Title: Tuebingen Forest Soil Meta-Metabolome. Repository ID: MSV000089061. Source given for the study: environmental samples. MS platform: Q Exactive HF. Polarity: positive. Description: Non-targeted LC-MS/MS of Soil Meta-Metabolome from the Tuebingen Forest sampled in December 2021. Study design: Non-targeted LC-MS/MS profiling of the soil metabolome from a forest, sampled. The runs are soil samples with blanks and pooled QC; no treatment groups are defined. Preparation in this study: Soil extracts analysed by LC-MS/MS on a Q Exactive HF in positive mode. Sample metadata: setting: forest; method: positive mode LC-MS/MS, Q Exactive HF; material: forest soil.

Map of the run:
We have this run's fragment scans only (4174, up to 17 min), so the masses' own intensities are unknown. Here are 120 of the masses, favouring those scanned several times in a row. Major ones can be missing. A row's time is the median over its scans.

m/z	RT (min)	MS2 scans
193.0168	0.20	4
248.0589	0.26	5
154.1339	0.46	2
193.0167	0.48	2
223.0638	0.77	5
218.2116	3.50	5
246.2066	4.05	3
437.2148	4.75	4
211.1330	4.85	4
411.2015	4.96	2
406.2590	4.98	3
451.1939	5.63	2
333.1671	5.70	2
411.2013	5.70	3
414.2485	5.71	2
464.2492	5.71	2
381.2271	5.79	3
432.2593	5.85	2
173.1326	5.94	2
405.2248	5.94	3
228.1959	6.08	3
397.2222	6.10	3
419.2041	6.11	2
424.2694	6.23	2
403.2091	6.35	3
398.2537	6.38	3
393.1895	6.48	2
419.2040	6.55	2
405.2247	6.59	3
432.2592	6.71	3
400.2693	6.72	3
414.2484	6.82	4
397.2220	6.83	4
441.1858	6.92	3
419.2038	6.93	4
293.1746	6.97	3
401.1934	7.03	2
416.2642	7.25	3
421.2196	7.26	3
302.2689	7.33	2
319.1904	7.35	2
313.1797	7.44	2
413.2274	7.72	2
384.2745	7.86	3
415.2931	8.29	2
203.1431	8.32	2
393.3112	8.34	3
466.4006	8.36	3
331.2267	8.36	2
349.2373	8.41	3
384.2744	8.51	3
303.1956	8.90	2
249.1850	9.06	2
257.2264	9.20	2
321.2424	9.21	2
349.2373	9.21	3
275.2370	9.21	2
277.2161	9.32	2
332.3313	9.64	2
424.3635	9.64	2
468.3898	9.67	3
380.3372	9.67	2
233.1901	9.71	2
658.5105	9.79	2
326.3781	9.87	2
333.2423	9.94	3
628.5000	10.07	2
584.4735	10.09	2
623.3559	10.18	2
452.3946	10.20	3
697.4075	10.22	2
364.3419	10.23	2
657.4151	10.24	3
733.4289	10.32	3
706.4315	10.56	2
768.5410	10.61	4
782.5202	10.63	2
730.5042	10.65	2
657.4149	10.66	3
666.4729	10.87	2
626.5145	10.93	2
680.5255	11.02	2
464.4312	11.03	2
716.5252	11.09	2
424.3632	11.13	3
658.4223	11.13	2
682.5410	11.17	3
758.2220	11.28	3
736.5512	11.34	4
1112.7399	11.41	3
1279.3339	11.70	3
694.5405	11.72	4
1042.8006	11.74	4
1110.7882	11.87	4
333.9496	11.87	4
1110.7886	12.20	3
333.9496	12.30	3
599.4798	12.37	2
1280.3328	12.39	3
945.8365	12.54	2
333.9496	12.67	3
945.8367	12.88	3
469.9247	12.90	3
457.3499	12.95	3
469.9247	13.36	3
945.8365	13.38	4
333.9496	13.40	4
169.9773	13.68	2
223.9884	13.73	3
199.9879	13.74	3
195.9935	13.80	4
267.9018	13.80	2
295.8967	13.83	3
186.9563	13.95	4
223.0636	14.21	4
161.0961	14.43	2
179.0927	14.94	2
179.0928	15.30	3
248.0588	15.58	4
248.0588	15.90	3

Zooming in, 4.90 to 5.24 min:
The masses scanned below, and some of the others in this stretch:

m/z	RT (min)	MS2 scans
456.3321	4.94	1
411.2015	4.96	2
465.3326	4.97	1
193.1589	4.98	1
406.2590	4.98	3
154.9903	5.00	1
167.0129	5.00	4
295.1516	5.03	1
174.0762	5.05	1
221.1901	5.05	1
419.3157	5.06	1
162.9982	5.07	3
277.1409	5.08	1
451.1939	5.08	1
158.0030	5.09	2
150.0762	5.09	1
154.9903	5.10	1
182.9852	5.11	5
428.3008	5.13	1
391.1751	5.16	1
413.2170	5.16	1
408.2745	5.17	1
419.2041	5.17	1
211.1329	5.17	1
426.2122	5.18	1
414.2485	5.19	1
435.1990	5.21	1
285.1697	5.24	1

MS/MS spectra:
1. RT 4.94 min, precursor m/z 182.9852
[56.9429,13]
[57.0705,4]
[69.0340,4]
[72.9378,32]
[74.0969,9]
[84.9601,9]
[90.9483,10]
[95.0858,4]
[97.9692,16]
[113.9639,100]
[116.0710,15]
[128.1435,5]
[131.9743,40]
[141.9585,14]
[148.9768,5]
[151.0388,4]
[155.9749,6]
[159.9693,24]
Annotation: Likely inorganic or metal-containing ion. Confidence 0.80.

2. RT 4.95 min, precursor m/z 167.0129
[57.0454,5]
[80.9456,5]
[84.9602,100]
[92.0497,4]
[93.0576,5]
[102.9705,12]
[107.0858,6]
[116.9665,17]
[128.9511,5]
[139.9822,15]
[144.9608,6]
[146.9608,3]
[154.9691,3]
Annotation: Likely inorganic or metal-containing ion. A better scan would help confirm this. Confidence 0.78.

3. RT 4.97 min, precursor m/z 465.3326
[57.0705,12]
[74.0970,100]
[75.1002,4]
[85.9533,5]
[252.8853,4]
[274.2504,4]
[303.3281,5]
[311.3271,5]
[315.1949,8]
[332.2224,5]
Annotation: Small ions: 74.0970 C4H12N+, 57.0705 C4H9+. Tentative formulas, best first: C26H45N2O5+, score 0.30.

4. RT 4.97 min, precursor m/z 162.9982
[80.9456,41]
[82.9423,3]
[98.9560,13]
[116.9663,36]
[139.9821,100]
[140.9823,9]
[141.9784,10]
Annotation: Likely inorganic or metal-containing ion. Confidence 0.80.

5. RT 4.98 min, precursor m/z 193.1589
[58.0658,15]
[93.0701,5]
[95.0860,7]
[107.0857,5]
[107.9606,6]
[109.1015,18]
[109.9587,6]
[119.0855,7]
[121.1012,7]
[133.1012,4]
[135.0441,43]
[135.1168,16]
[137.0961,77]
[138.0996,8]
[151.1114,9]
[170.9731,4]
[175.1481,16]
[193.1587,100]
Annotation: Neutral losses: H2O to 175.1481, C3H6 to 151.1114, C4H8 to 137.0961. Peaks explained: 175.1481 C13H19+, 137.0961 C9H13O+, 135.1168 C10H15+, 109.1015 C8H13+. Ion C13H21O+, likely [M+H]+ of C13H20O; structure open. Confidence 0.79.

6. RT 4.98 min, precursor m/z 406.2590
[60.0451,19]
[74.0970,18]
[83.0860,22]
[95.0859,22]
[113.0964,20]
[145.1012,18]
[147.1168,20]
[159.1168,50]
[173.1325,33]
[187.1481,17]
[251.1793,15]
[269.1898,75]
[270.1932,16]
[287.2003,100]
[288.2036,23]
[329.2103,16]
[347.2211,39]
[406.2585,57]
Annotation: Peaks explained: 287.2003 C19H27O2+, 269.1898 C19H25O+, 173.1325 C13H17+, 159.1168 C12H15+. Best ion formula, uncertain: C23H36NO5+. Confidence 0.79.
Chance of each structure for C23H32O5 [M+NH4]+: 6beta,17beta-Dihydroxyandrost-4-en-3-one diacetate, CC(=O)OC1CC2C(CCC3(C)C(OC(C)=O)CCC23)C2(C)CCC(=O)C=C12 0.04; CC(=O)OC1C=C(C)C(OC(C)=O)CC=C(C)CCC2C(C=CC1=O)C2(C)C 0.03; CC(=O)OC1CCC2C3CCC45CC(=O)CCC4(C3CCC12C)C5OC(C)=O 0.03; something else 0.90

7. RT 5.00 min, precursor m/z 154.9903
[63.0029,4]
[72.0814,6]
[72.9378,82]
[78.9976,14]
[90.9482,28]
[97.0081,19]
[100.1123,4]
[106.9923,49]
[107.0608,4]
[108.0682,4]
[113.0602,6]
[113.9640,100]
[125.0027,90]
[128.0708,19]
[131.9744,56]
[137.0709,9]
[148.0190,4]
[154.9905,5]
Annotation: Likely iron adduct ion: FeC4H7N2O+. Confidence 0.90.

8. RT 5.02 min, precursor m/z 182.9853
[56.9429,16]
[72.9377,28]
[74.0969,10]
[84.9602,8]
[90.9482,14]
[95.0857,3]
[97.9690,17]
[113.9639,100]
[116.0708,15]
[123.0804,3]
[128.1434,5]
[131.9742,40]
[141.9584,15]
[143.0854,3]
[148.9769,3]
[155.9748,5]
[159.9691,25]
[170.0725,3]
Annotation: Likely inorganic or metal-containing ion. Confidence 0.80.

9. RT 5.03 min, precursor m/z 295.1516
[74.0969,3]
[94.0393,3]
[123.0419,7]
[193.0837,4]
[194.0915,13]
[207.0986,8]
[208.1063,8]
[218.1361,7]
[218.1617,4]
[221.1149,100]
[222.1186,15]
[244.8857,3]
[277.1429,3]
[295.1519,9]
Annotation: Tentative formulas, best first: C14H22F3O3+, score 0.09.

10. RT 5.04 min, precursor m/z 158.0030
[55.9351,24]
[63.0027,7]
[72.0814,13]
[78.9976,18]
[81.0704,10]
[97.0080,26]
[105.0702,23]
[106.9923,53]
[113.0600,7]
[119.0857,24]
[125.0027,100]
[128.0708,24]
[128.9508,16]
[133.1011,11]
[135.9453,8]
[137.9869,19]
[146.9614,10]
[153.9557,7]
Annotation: No confident match or formula.

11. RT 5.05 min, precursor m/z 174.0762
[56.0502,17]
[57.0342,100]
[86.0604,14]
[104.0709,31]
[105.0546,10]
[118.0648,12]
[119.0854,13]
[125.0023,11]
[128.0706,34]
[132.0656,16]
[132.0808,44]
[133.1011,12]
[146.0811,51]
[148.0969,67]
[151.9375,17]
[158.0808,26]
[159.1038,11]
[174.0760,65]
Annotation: Ion formula C7H12NO4+; adduct and structure open. Confidence 0.98.

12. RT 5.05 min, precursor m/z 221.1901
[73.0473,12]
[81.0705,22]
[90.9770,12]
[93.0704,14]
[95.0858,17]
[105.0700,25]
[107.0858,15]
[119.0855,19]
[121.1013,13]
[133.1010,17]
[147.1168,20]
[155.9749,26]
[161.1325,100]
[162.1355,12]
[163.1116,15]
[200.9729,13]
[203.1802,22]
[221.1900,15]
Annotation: Peaks explained: 203.1802 C15H23+, 161.1325 C12H17+, 105.0700 C8H9+, 81.0705 C6H9+. Ion C15H25O+, likely [M+H]+ of C15H24O; structure open. Confidence 0.91.
Chance of each structure for C15H24O [M+H]+: b-Caryophyllene oxide, C=C1CCC2OC2(C)CCC2C1CC2(C)C 0.14; CC1CCC2C3(C)CC4CC12CCC4(C)O3 0.03; something else 0.83

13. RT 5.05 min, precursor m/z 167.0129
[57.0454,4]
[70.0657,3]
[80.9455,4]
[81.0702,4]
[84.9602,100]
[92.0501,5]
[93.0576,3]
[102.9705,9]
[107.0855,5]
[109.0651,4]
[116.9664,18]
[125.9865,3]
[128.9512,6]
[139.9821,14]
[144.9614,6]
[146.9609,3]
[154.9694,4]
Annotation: Likely inorganic or metal-containing ion. A better scan would help confirm this. Confidence 0.78.

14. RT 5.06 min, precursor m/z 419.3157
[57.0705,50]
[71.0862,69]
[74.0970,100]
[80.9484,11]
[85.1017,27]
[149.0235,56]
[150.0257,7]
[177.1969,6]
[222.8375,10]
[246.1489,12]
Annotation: Assigned product ions: 149.0235 C8H5O3+, 71.0862 C5H11+, 57.0705 C4H9+. Ion formula C26H43O4+; adduct and structure open. Confidence 1.00.

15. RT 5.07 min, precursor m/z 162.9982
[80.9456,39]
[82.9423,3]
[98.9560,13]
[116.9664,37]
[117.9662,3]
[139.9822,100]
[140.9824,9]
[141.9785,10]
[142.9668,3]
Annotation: Likely inorganic or metal-containing ion. Confidence 0.80.

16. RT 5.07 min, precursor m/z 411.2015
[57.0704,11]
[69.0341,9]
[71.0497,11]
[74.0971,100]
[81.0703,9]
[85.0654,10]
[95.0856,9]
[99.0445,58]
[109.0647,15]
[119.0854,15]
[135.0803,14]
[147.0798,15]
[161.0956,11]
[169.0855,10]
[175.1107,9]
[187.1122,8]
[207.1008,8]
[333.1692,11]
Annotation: Fragment formulas: 147.0798 C10H11O+, 119.0854 C9H11+, 109.0647 C7H9O+, 99.0445 C5H7O2+. Best ion formula, uncertain: C21H31O8+. Confidence 0.58.

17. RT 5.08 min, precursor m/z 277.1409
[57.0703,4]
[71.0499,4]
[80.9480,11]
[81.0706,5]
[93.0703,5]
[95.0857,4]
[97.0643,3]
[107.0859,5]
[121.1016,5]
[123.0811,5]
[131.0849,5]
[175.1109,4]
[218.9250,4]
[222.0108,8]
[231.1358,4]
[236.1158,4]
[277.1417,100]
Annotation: Neutral losses: CH2O2 to 231.1358. Best ion formula, uncertain: C14H22NaO4+. This ion alone may not settle the call. Confidence 0.81.

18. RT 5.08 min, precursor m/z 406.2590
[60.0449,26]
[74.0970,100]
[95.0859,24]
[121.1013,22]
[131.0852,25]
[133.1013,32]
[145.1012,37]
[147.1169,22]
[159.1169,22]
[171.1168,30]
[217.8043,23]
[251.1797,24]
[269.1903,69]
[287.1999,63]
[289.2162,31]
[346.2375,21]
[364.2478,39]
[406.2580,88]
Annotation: Peaks explained: 289.2162 C19H29O2+, 269.1903 C19H25O+, 145.1012 C11H13+, 74.0970 C4H12N+. Ion formula C23H36NO5+; adduct and structure open. Confidence 0.97.

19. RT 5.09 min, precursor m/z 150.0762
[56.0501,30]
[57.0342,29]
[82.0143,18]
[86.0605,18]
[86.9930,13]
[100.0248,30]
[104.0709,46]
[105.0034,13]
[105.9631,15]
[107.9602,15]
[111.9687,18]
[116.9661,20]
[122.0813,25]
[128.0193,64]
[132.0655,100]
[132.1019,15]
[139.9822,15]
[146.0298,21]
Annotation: Neutral losses: H2O to 132.0655, CO to 122.0813, CH2O2 to 104.0709, C5H8 to 82.0143. Assigned ions: 132.0655 C5H10NO3+, 104.0709 C4H10NO2+, 57.0342 C3H5O+, 56.0501 C3H6N+. Ion C5H12NO4+, likely [M+H]+ of C5H11NO4; structure open. Much of the strong signal is not assigned to this ion.

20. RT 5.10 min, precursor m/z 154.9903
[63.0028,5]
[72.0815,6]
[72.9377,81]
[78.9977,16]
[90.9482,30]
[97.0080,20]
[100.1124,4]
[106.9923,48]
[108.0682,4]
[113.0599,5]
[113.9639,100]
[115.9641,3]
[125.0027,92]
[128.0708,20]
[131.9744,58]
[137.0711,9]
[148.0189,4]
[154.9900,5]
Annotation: Likely iron adduct ion: FeC4H7N2O+. Confidence 0.90.

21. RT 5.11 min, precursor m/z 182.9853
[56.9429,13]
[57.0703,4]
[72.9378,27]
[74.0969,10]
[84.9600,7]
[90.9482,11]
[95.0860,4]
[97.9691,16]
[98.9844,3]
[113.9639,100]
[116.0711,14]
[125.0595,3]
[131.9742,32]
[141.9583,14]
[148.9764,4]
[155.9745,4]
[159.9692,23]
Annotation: Likely inorganic or metal-containing ion. Confidence 0.80.

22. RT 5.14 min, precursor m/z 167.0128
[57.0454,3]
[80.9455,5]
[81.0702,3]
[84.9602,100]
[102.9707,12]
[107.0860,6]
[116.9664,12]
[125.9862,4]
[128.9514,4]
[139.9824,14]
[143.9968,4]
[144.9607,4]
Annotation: Likely inorganic or metal-containing ion. A better scan would help confirm this. Confidence 0.78.

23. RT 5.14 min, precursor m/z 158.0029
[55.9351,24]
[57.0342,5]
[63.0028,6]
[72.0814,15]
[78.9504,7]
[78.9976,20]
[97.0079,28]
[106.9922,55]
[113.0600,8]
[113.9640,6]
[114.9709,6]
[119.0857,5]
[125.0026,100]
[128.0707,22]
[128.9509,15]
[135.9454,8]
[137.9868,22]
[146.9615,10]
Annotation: Unassigned.

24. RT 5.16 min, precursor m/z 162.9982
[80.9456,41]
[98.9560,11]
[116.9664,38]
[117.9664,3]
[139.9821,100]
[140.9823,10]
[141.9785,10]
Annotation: Likely inorganic or metal-containing ion. Confidence 0.80.

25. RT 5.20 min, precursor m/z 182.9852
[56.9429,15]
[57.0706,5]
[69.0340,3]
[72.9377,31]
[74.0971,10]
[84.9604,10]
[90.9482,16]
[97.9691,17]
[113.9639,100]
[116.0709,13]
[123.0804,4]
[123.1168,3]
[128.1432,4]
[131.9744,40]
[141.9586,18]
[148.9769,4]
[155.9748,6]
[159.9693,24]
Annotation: Likely inorganic or metal-containing ion. Confidence 0.80.

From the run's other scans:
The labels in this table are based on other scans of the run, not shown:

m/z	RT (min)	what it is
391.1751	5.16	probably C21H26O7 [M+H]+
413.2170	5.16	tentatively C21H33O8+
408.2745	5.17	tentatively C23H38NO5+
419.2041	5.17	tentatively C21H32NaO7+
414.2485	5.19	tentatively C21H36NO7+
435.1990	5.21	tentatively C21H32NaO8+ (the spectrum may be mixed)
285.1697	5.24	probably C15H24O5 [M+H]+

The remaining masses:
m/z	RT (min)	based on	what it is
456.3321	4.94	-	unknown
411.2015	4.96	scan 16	tentatively C21H31O8+
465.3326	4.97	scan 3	unknown
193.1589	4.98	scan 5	probably C13H20O [M+H]+
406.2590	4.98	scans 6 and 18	tentatively C23H36NO5+
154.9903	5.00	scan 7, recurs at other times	probably an iron adduct ion (perhaps background, or a peak's tail)
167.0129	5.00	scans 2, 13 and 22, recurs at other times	probably an inorganic or metal-containing ion (perhaps background, or a peak's tail)
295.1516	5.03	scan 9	unknown
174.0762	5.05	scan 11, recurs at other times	C7H12NO4+ (perhaps background, or a peak's tail)
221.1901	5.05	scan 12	probably C15H24O [M+H]+
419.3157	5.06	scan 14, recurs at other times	C26H43O4+ (perhaps background, or a peak's tail)
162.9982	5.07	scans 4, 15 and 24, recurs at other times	probably an inorganic or metal-containing ion (perhaps background, or a peak's tail)
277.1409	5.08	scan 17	tentatively C14H22NaO4+
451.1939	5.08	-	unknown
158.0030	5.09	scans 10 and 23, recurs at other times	unknown (perhaps background, or a peak's tail)
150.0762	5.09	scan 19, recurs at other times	probably C5H11NO4 [M+H]+ (the spectrum may be mixed) (perhaps background, or a peak's tail)
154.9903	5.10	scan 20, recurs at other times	probably an iron adduct ion (perhaps background, or a peak's tail)
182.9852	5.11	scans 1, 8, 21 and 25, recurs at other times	probably an inorganic or metal-containing ion (perhaps background, or a peak's tail)
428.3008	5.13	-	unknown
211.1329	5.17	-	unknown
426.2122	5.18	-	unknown